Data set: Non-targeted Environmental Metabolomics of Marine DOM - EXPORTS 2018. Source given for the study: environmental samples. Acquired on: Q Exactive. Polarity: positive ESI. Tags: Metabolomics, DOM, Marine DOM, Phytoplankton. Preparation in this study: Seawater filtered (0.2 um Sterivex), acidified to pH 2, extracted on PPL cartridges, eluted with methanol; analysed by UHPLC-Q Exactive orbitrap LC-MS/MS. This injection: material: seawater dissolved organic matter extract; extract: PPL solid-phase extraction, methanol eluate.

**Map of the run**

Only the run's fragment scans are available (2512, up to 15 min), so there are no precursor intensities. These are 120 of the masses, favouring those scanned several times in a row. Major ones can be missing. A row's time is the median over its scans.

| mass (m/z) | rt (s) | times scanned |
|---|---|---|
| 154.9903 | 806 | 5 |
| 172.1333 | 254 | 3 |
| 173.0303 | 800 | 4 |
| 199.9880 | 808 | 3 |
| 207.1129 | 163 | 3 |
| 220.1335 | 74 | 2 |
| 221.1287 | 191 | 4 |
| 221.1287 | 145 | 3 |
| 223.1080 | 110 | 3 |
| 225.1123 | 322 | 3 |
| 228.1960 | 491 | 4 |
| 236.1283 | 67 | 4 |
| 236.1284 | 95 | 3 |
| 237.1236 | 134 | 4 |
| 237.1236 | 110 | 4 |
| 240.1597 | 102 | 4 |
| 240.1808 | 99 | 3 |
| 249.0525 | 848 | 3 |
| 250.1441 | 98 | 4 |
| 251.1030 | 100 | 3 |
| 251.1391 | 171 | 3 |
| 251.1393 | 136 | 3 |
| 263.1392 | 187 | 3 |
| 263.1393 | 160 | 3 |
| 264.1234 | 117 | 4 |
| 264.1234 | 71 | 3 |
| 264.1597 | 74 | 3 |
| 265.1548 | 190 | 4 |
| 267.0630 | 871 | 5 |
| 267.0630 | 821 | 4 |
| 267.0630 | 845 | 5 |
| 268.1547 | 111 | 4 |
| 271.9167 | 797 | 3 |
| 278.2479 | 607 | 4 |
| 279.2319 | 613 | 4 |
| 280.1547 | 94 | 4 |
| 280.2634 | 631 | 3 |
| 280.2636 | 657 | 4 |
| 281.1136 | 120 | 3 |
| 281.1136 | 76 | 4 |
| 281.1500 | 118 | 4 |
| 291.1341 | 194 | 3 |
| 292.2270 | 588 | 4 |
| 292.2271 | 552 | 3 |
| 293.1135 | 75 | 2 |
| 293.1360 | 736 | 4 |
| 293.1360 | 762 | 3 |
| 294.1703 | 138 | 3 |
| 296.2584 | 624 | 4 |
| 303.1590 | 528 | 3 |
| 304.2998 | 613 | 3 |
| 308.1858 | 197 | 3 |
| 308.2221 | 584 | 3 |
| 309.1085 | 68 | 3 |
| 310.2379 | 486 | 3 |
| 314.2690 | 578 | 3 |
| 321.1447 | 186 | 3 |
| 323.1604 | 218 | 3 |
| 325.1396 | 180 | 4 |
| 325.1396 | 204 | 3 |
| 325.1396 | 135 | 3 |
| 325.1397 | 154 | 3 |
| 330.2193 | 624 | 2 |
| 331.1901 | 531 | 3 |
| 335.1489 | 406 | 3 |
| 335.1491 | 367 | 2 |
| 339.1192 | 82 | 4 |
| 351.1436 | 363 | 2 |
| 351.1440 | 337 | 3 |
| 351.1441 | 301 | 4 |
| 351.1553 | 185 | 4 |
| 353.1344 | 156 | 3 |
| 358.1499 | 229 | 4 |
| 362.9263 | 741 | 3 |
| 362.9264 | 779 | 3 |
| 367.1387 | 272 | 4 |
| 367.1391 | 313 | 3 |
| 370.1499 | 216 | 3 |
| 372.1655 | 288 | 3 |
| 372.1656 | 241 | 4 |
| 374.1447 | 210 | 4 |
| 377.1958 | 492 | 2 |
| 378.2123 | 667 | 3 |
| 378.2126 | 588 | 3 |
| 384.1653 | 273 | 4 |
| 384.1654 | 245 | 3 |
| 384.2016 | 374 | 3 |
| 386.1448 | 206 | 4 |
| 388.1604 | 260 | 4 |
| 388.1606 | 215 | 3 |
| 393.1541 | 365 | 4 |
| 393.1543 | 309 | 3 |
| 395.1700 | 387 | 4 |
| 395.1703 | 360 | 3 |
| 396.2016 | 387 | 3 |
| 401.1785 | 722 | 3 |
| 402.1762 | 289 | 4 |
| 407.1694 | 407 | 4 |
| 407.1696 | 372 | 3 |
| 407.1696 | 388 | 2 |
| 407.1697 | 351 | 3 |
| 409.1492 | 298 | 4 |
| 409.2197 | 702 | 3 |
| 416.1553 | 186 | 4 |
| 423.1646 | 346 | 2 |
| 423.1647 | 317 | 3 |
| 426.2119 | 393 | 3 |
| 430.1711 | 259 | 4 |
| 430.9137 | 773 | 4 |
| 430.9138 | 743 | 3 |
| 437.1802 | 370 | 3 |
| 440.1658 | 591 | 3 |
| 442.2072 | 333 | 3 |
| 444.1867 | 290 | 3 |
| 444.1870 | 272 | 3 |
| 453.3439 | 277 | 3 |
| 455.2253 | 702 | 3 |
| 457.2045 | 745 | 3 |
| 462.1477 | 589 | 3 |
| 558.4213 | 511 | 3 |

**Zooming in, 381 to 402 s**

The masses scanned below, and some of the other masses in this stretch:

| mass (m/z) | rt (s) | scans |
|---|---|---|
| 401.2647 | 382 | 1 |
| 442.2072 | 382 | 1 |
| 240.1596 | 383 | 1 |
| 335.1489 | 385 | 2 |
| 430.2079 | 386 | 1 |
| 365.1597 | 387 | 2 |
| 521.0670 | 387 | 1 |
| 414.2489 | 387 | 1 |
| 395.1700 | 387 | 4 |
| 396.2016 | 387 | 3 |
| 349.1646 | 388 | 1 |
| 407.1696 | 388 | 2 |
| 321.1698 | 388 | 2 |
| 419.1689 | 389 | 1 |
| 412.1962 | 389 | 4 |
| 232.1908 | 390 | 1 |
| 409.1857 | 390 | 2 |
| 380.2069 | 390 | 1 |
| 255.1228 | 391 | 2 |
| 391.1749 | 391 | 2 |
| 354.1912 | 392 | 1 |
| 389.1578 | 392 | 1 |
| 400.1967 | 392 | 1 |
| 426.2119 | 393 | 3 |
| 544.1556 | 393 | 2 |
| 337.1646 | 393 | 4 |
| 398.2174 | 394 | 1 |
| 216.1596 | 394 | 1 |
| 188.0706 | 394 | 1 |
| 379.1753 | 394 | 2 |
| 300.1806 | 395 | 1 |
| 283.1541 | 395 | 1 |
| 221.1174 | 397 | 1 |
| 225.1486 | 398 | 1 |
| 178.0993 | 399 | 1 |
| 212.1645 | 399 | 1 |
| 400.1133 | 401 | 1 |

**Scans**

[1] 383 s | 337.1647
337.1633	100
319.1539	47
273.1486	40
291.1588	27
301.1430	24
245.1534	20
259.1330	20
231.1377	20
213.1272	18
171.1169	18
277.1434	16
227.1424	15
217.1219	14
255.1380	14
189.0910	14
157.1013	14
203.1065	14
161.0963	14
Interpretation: Ion formula C18H25O6+; adduct and structure open. (p = 1.00).
Peak assignments: 337.1633 = precursor; 319.1539 = C18H23O5+; 301.1430 = C18H21O4+; 291.1588 = C17H23O4+; 277.1434 = C16H21O4+; 273.1486 = C17H21O3+; 259.1330 = C16H19O3+; 255.1380 = C17H19O2+; 245.1534 = C16H21O2+; 231.1377 = C15H19O2+; 227.1424 = C16H19O+; 217.1219 = C14H17O2+; 213.1272 = C15H17O+; 203.1065 = C13H15O2+; 189.0910 = C12H13O2+; 171.1169 = C13H15+; 161.0963 = C11H13O+; 157.1013 = C12H13+

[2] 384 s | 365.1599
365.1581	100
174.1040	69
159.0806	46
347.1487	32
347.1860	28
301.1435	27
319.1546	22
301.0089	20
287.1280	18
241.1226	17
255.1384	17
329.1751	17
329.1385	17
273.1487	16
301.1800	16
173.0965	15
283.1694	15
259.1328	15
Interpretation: Ion formula C19H25O7+; adduct and structure open. (p = 1.00).
Peak assignments: 365.1581 = precursor; 347.1487 = C19H23O6+; 329.1385 = C19H21O5+; 319.1546 = C18H23O5+; 301.1435 = C18H21O4+; 287.1280 = C17H19O4+; 273.1487 = C17H21O3+; 259.1328 = C16H19O3+; 255.1384 = C17H19O2+; 241.1226 = C16H17O2+; 174.1040 = C12H14O+•; 173.0965 = C12H13O+; 159.0806 = C11H11O+

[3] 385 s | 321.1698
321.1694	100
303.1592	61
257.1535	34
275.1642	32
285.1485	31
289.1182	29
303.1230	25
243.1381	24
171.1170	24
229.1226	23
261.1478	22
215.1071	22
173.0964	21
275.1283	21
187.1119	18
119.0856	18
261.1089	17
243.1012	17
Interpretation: Ion formula C18H25O5+; adduct and structure open. (p = 1.00).
Peak assignments: 321.1694 = precursor; 303.1592 = C18H23O4+; 285.1485 = C18H21O3+; 275.1642 = C17H23O3+; 275.1283 = C16H19O4+; 261.1478 = C16H21O3+; 257.1535 = C17H21O2+; 243.1381 = C16H19O2+; 243.1012 = C15H15O3+; 229.1226 = C15H17O2+; 215.1071 = C14H15O2+; 187.1119 = C13H15O+; 173.0964 = C12H13O+; 171.1170 = C13H15+; 119.0856 = C9H11+

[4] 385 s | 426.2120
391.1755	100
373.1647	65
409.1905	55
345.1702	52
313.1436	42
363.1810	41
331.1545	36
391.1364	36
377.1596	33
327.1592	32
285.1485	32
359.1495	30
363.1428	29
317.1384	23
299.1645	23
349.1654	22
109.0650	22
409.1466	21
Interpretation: C21H32NO8+; most likely C21H28O8 as [M+NH4]+. No structure assigned. (p = 0.96).
Peak assignments: 391.1755 = C21H27O7+; 377.1596 = C20H25O7+; 373.1647 = C21H25O6+; 363.1810 = C20H27O6+; 363.1428 = C19H23O7+; 359.1495 = C20H23O6+; 349.1654 = C19H25O6+; 345.1702 = C20H25O5+; 331.1545 = C19H23O5+; 327.1592 = C20H23O4+; 317.1384 = C18H21O5+; 313.1436 = C19H21O4+; 299.1645 = C19H23O3+; 285.1485 = C18H21O3+; 109.0650 = C7H9O+

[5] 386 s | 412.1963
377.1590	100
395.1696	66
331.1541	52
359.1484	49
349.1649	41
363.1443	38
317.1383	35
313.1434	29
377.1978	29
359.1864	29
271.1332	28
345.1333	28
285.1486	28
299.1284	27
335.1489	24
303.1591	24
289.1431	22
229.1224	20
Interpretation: C20H30NO8+; most likely C20H26O8 as [M+NH4]+. No structure assigned. (p = 0.96).
Peak assignments: 395.1696 = C20H27O8+; 377.1590 = C20H25O7+; 363.1443 = C19H23O7+; 359.1484 = C20H23O6+; 349.1649 = C19H25O6+; 345.1333 = C19H21O6+; 335.1489 = C18H23O6+; 331.1541 = C19H23O5+; 317.1383 = C18H21O5+; 313.1434 = C19H21O4+; 303.1591 = C18H23O4+; 299.1284 = C18H19O4+; 289.1431 = C17H21O4+; 285.1486 = C18H21O3+; 271.1332 = C17H19O3+; 229.1224 = C15H17O2+

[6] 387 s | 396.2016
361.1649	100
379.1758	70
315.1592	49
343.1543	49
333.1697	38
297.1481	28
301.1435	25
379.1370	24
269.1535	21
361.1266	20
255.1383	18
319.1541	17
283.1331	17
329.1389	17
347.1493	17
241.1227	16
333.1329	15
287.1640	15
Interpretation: C20H30NO7+; most likely C20H26O7 as [M+NH4]+. No structure assigned. (p = 0.98).
Peak assignments: 379.1758 = C20H27O7+; 361.1649 = C20H25O6+; 347.1493 = C19H23O6+; 343.1543 = C20H23O5+; 333.1697 = C19H25O5+; 333.1329 = C18H21O6+; 329.1389 = C19H21O5+; 319.1541 = C18H23O5+; 315.1592 = C19H23O4+; 301.1435 = C18H21O4+; 297.1481 = C19H21O3+; 287.1640 = C18H23O3+; 283.1331 = C18H19O3+; 269.1535 = C18H21O2+; 255.1383 = C17H19O2+

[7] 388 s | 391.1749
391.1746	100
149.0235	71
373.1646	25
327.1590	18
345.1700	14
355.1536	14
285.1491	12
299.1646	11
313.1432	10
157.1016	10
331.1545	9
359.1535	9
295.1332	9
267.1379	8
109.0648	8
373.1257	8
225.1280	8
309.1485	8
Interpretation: Ion formula C21H27O7+; adduct and structure open. (p = 0.99).
Peak assignments: 391.1746 = precursor; 373.1646 = C21H25O6+; 355.1536 = C21H23O5+; 345.1700 = C20H25O5+; 331.1545 = C19H23O5+; 327.1590 = C20H23O4+; 313.1432 = C19H21O4+; 309.1485 = C20H21O3+; 299.1646 = C19H23O3+; 295.1332 = C19H19O3+; 285.1491 = C18H21O3+; 267.1379 = C18H19O2+; 225.1280 = C16H17O+; 157.1016 = C12H13+; 149.0235 = C8H5O3+; 109.0648 = C7H9O+

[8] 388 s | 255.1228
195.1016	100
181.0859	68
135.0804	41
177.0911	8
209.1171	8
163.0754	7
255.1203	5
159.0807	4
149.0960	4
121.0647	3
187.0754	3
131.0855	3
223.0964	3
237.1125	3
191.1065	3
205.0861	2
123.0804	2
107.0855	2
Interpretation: C13H19O5+; most likely C13H18O5 as [M+H]+. No structure assigned. (p = 0.93).
Peak assignments: 255.1203 = precursor; 209.1171 = C12H17O3+; 195.1016 = C11H15O3+; 181.0859 = C10H13O3+; 177.0911 = C11H13O2+; 163.0754 = C10H11O2+; 135.0804 = C9H11O+

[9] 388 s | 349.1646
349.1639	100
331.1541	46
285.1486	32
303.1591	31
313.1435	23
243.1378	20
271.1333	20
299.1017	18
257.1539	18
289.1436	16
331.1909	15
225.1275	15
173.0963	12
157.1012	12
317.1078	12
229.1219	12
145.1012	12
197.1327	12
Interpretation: Ion formula C19H25O6+; adduct and structure open. (p = 1.00).
Peak assignments: 349.1639 = precursor; 331.1541 = C19H23O5+; 313.1435 = C19H21O4+; 303.1591 = C18H23O4+; 289.1436 = C17H21O4+; 285.1486 = C18H21O3+; 271.1333 = C17H19O3+; 257.1539 = C17H21O2+; 243.1378 = C16H19O2+; 229.1219 = C15H17O2+; 225.1275 = C16H17O+; 197.1327 = C15H17+; 173.0963 = C12H13O+; 157.1012 = C12H13+; 145.1012 = C11H13+

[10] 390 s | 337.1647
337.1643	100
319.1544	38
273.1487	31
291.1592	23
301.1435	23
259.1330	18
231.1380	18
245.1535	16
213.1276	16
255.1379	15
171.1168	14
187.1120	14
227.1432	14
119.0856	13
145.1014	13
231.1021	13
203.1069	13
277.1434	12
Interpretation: Ion formula C18H25O6+; adduct and structure open. (p = 1.00).
Peak assignments: 337.1643 = precursor; 319.1544 = C18H23O5+; 301.1435 = C18H21O4+; 291.1592 = C17H23O4+; 277.1434 = C16H21O4+; 273.1487 = C17H21O3+; 259.1330 = C16H19O3+; 255.1379 = C17H19O2+; 245.1535 = C16H21O2+; 231.1380 = C15H19O2+; 231.1021 = C14H15O3+; 227.1432 = C16H19O+; 213.1276 = C15H17O+; 203.1069 = C13H15O2+; 187.1120 = C13H15O+; 171.1168 = C13H15+; 145.1014 = C11H13+; 119.0856 = C9H11+

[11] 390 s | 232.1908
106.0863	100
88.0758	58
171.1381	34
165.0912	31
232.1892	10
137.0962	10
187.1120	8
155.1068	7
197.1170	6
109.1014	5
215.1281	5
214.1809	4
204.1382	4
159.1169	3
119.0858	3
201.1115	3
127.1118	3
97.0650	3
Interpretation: Tentatively N,N-bis(2-hydroxyethyl)octanamide, CCCCCCCC(=O)N(CCO)CCO (C12H25NO3, [M+H]+). (p = 0.60).
Chance of each structure for C12H25NO3 [M+H]+: 0.60 N,N-bis(2-hydroxyethyl)octanamide, CCCCCCCC(=O)N(CCO)CCO; 0.40 none of these
Peak assignments: 232.1892 = precursor; 214.1809 = C12H24NO2+; 171.1381 = C10H19O2+; 155.1068 = C9H15O2+; 137.0962 = C9H13O+; 109.1014 = C8H13+; 106.0863 = C4H12NO2+; 88.0758 = C4H10NO+

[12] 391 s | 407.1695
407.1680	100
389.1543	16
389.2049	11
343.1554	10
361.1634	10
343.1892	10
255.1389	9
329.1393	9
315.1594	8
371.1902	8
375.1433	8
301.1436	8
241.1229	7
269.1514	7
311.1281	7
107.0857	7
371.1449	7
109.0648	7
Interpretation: C21H27O8+; most likely C21H26O8 as [M+H]+. No structure assigned. (p = 0.83).
Peak assignments: 407.1680 = precursor; 375.1433 = C20H23O7+; 329.1393 = C19H21O5+; 315.1594 = C19H23O4+; 311.1281 = C19H19O4+; 301.1436 = C18H21O4+; 255.1389 = C17H19O2+; 241.1229 = C16H17O2+; 109.0648 = C7H9O+; 107.0857 = C8H11+

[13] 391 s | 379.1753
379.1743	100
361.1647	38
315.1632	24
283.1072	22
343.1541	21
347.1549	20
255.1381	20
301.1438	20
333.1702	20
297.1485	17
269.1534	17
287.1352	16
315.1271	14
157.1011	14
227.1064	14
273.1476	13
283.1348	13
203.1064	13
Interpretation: C20H27O7+; most likely C20H26O7 as [M+H]+. No structure assigned. (p = 0.90).
Peak assignments: 379.1743 = precursor; 361.1647 = C20H25O6+; 343.1541 = C20H23O5+; 333.1702 = C19H25O5+; 301.1438 = C18H21O4+; 297.1485 = C19H21O3+; 269.1534 = C18H21O2+; 255.1381 = C17H19O2+; 227.1064 = C15H15O2+; 203.1064 = C13H15O2+; 157.1011 = C12H13+

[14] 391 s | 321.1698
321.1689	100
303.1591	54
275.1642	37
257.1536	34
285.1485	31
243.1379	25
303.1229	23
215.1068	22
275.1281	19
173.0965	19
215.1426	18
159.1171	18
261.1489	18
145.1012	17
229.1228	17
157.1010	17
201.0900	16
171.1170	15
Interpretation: C18H25O5+; most likely C18H24O5 as [M+H]+. No structure assigned. (p = 0.84).
Peak assignments: 321.1689 = precursor; 303.1591 = C18H23O4+; 285.1485 = C18H21O3+; 275.1642 = C17H23O3+; 275.1281 = C16H19O4+; 261.1489 = C16H21O3+; 257.1536 = C17H21O2+; 243.1379 = C16H19O2+; 229.1228 = C15H17O2+; 215.1426 = C15H19O+; 215.1068 = C14H15O2+; 173.0965 = C12H13O+; 171.1170 = C13H15+; 159.1171 = C12H15+; 157.1010 = C12H13+; 145.1012 = C11H13+

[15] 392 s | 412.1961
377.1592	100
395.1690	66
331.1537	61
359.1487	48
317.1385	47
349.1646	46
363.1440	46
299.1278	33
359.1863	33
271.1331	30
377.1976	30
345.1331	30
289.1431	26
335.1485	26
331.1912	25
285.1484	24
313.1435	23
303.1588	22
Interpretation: C20H30NO8+; most likely C20H26O8 as [M+NH4]+. No structure assigned. (p = 0.95).
Peak assignments: 395.1690 = C20H27O8+; 377.1592 = C20H25O7+; 363.1440 = C19H23O7+; 359.1487 = C20H23O6+; 349.1646 = C19H25O6+; 345.1331 = C19H21O6+; 335.1485 = C18H23O6+; 331.1537 = C19H23O5+; 317.1385 = C18H21O5+; 313.1435 = C19H21O4+; 303.1588 = C18H23O4+; 299.1278 = C18H19O4+; 289.1431 = C17H21O4+; 285.1484 = C18H21O3+; 271.1331 = C17H19O3+

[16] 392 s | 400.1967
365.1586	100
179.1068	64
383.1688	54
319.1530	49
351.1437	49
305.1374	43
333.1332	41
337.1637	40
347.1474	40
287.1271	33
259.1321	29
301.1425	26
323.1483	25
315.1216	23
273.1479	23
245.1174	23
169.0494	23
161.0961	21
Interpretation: C19H30NO8+; most likely C19H26O8 as [M+NH4]+. No structure assigned. (p = 0.96).
Peak assignments: 365.1586 = C19H25O7+; 351.1437 = C18H23O7+; 337.1637 = C18H25O6+; 333.1332 = C18H21O6+; 323.1483 = C17H23O6+; 287.1271 = C17H19O4+; 273.1479 = C17H21O3+; 259.1321 = C16H19O3+; 179.1068 = C11H15O2+; 169.0494 = C8H9O4+; 161.0961 = C11H13O+

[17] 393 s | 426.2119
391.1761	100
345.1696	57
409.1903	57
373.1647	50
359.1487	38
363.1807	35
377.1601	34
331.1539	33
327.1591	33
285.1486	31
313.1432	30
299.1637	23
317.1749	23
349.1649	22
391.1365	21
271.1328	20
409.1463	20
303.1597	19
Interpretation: C21H32NO8+; most likely C21H28O8 as [M+NH4]+. No structure assigned. (p = 0.94).
Peak assignments: 391.1761 = C21H27O7+; 377.1601 = C20H25O7+; 373.1647 = C21H25O6+; 363.1807 = C20H27O6+; 359.1487 = C20H23O6+; 349.1649 = C19H25O6+; 345.1696 = C20H25O5+; 331.1539 = C19H23O5+; 327.1591 = C20H23O4+; 317.1749 = C19H25O4+; 313.1432 = C19H21O4+; 303.1597 = C18H23O4+; 299.1637 = C19H23O3+; 285.1486 = C18H21O3+

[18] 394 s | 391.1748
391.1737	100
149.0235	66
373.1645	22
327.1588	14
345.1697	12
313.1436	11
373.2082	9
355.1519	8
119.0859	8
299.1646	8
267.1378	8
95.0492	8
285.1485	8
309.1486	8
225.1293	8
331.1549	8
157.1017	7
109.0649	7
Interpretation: Ion formula C21H27O7+; adduct and structure open. (p = 1.00).
Peak assignments: 391.1737 = precursor; 373.1645 = C21H25O6+; 345.1697 = C20H25O5+; 331.1549 = C19H23O5+; 327.1588 = C20H23O4+; 313.1436 = C19H21O4+; 309.1486 = C20H21O3+; 299.1646 = C19H23O3+; 285.1485 = C18H21O3+; 267.1378 = C18H19O2+; 157.1017 = C12H13+; 149.0235 = C8H5O3+; 119.0859 = C9H11+; 109.0649 = C7H9O+; 95.0492 = C6H7O+

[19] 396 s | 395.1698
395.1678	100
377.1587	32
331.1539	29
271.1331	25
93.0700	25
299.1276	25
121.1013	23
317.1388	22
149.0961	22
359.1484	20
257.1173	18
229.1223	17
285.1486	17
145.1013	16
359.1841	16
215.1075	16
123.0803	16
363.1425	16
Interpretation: Ion formula C20H27O8+; adduct and structure open. (p = 1.00).
Peak assignments: 395.1678 = precursor; 377.1587 = C20H25O7+; 359.1484 = C20H23O6+; 331.1539 = C19H23O5+; 317.1388 = C18H21O5+; 299.1276 = C18H19O4+; 285.1486 = C18H21O3+; 271.1331 = C17H19O3+; 257.1173 = C16H17O3+; 229.1223 = C15H17O2+; 215.1075 = C14H15O2+; 149.0961 = C10H13O+; 145.1013 = C11H13+; 121.1013 = C9H13+; 93.0700 = C7H9+

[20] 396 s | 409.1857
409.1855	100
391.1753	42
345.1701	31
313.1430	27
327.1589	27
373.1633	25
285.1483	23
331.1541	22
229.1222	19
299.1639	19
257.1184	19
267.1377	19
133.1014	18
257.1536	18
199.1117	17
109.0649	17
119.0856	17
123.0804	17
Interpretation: Appears at about the same time as scan 4, and the two masses fit one molecule, C21H28O8, as [M+NH4]+ there and [M+H]+ here. That would make the ion C21H29O8+.
Peak assignments: 409.1855 = precursor; 391.1753 = C21H27O7+; 345.1701 = C20H25O5+; 331.1541 = C19H23O5+; 327.1589 = C20H23O4+; 313.1430 = C19H21O4+; 299.1639 = C19H23O3+; 285.1483 = C18H21O3+; 267.1377 = C18H19O2+; 257.1536 = C17H21O2+; 229.1222 = C15H17O2+; 199.1117 = C14H15O+; 133.1014 = C10H13+; 119.0856 = C9H11+; 109.0649 = C7H9O+

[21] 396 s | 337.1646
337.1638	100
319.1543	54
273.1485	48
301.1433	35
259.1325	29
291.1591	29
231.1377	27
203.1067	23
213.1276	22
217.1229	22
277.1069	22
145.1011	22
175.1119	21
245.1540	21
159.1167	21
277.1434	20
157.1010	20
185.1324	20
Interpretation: C18H25O6+; most likely C18H24O6 as [M+H]+. No structure assigned. (p = 0.94).
Peak assignments: 337.1638 = precursor; 319.1543 = C18H23O5+; 301.1433 = C18H21O4+; 291.1591 = C17H23O4+; 277.1434 = C16H21O4+; 277.1069 = C15H17O5+; 273.1485 = C17H21O3+; 259.1325 = C16H19O3+; 245.1540 = C16H21O2+; 231.1377 = C15H19O2+; 217.1229 = C14H17O2+; 213.1276 = C15H17O+; 203.1067 = C13H15O2+; 185.1324 = C14H17+; 175.1119 = C12H15O+; 159.1167 = C12H15+; 157.1010 = C12H13+; 145.1011 = C11H13+

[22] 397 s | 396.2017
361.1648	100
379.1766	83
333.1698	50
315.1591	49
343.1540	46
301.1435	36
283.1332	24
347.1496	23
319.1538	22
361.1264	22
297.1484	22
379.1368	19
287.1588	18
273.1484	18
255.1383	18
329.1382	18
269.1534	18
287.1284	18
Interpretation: C20H30NO7+; most likely C20H26O7 as [M+NH4]+. No structure assigned. (p = 0.97).
Peak assignments: 361.1648 = C20H25O6+; 347.1496 = C19H23O6+; 343.1540 = C20H23O5+; 333.1698 = C19H25O5+; 329.1382 = C19H21O5+; 319.1538 = C18H23O5+; 315.1591 = C19H23O4+; 301.1435 = C18H21O4+; 297.1484 = C19H21O3+; 287.1284 = C17H19O4+; 283.1332 = C18H19O3+; 273.1484 = C17H21O3+; 269.1534 = C18H21O2+; 255.1383 = C17H19O2+

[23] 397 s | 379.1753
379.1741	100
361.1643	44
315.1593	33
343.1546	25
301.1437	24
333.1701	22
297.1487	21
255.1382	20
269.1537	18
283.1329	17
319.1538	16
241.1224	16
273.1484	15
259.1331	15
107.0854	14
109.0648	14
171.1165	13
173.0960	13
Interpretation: Ion formula C20H27O7+; adduct and structure open. (p = 1.00).
Peak assignments: 379.1741 = precursor; 361.1643 = C20H25O6+; 343.1546 = C20H23O5+; 333.1701 = C19H25O5+; 319.1538 = C18H23O5+; 315.1593 = C19H23O4+; 301.1437 = C18H21O4+; 297.1487 = C19H21O3+; 283.1329 = C18H19O3+; 273.1484 = C17H21O3+; 269.1537 = C18H21O2+; 259.1331 = C16H19O3+; 255.1382 = C17H19O2+; 241.1224 = C16H17O2+; 173.0960 = C12H13O+; 171.1165 = C13H15+; 109.0648 = C7H9O+; 107.0854 = C8H11+

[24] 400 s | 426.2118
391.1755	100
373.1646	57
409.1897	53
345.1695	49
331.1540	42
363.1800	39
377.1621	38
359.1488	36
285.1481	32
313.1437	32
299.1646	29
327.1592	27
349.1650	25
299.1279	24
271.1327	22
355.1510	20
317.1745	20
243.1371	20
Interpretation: C21H32NO8+; most likely C21H28O8 as [M+NH4]+. No structure assigned. (p = 0.95).
Peak assignments: 391.1755 = C21H27O7+; 373.1646 = C21H25O6+; 363.1800 = C20H27O6+; 359.1488 = C20H23O6+; 349.1650 = C19H25O6+; 345.1695 = C20H25O5+; 331.1540 = C19H23O5+; 327.1592 = C20H23O4+; 317.1745 = C19H25O4+; 313.1437 = C19H21O4+; 299.1646 = C19H23O3+; 299.1279 = C18H19O4+; 285.1481 = C18H21O3+; 243.1371 = C16H19O2+

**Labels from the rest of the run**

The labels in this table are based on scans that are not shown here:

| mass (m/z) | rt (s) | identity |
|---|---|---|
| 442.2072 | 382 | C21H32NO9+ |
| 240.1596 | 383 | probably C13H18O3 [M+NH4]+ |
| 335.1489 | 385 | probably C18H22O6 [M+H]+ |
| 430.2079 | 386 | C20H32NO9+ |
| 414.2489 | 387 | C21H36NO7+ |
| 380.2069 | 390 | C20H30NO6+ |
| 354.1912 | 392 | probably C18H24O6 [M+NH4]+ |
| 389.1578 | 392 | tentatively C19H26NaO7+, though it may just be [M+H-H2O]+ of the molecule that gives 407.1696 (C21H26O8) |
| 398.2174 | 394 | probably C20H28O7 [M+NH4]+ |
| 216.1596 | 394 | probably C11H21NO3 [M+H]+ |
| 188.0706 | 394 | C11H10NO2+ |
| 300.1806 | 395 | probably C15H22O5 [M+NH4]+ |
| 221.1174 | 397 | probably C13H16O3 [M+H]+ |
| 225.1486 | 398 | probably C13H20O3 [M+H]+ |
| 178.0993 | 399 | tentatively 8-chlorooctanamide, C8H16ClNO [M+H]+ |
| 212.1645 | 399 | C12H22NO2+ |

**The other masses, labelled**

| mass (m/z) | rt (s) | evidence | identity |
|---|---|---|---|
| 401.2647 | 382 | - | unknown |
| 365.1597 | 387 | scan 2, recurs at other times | C19H25O7+ (perhaps background, or a peak's tail) |
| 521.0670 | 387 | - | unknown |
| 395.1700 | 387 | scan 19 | C20H27O8+ |
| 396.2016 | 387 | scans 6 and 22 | probably C20H26O7 [M+NH4]+ |
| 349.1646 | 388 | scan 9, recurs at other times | C19H25O6+ (perhaps background, or a peak's tail) |
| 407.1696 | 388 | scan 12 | probably C21H26O8 [M+H]+ |
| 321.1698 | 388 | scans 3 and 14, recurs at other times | probably C18H24O5 [M+H]+ (perhaps background, or a peak's tail) |
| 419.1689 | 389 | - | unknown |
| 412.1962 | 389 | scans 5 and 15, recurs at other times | probably C20H26O8 [M+NH4]+ (perhaps background, or a peak's tail) |
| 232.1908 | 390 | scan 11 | tentatively N,N-bis(2-hydroxyethyl)octanamide, C12H25NO3 [M+H]+, usually a lab contaminant |
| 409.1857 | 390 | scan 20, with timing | probably [M+H]+ of the molecule that gives 426.2119 (C21H28O8) |
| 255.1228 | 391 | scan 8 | probably C13H18O5 [M+H]+ |
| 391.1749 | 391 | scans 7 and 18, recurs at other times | C21H27O7+ (perhaps background, or a peak's tail) |
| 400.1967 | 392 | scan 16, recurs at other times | probably C19H26O8 [M+NH4]+ (perhaps background, or a peak's tail) |
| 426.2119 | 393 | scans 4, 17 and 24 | probably C21H28O8 [M+NH4]+ |
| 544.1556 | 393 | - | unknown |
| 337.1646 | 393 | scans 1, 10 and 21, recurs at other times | probably C18H24O6 [M+H]+ (perhaps background, or a peak's tail) |
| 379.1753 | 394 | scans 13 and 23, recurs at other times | probably C20H26O7 [M+H]+ (perhaps background, or a peak's tail) |
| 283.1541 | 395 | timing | probably [M+H]+ of the molecule that gives 300.1806 (C15H22O5) |
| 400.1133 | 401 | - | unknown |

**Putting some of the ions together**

- At 393 s, 2 masses probably come from one molecule, C21H28O8: 426.2119 [M+NH4]+ and 409.1857 [M+H]+.
- At 395 s, 2 masses probably come from one molecule, C15H22O5: 300.1806 [M+NH4]+ and 283.1541 [M+H]+.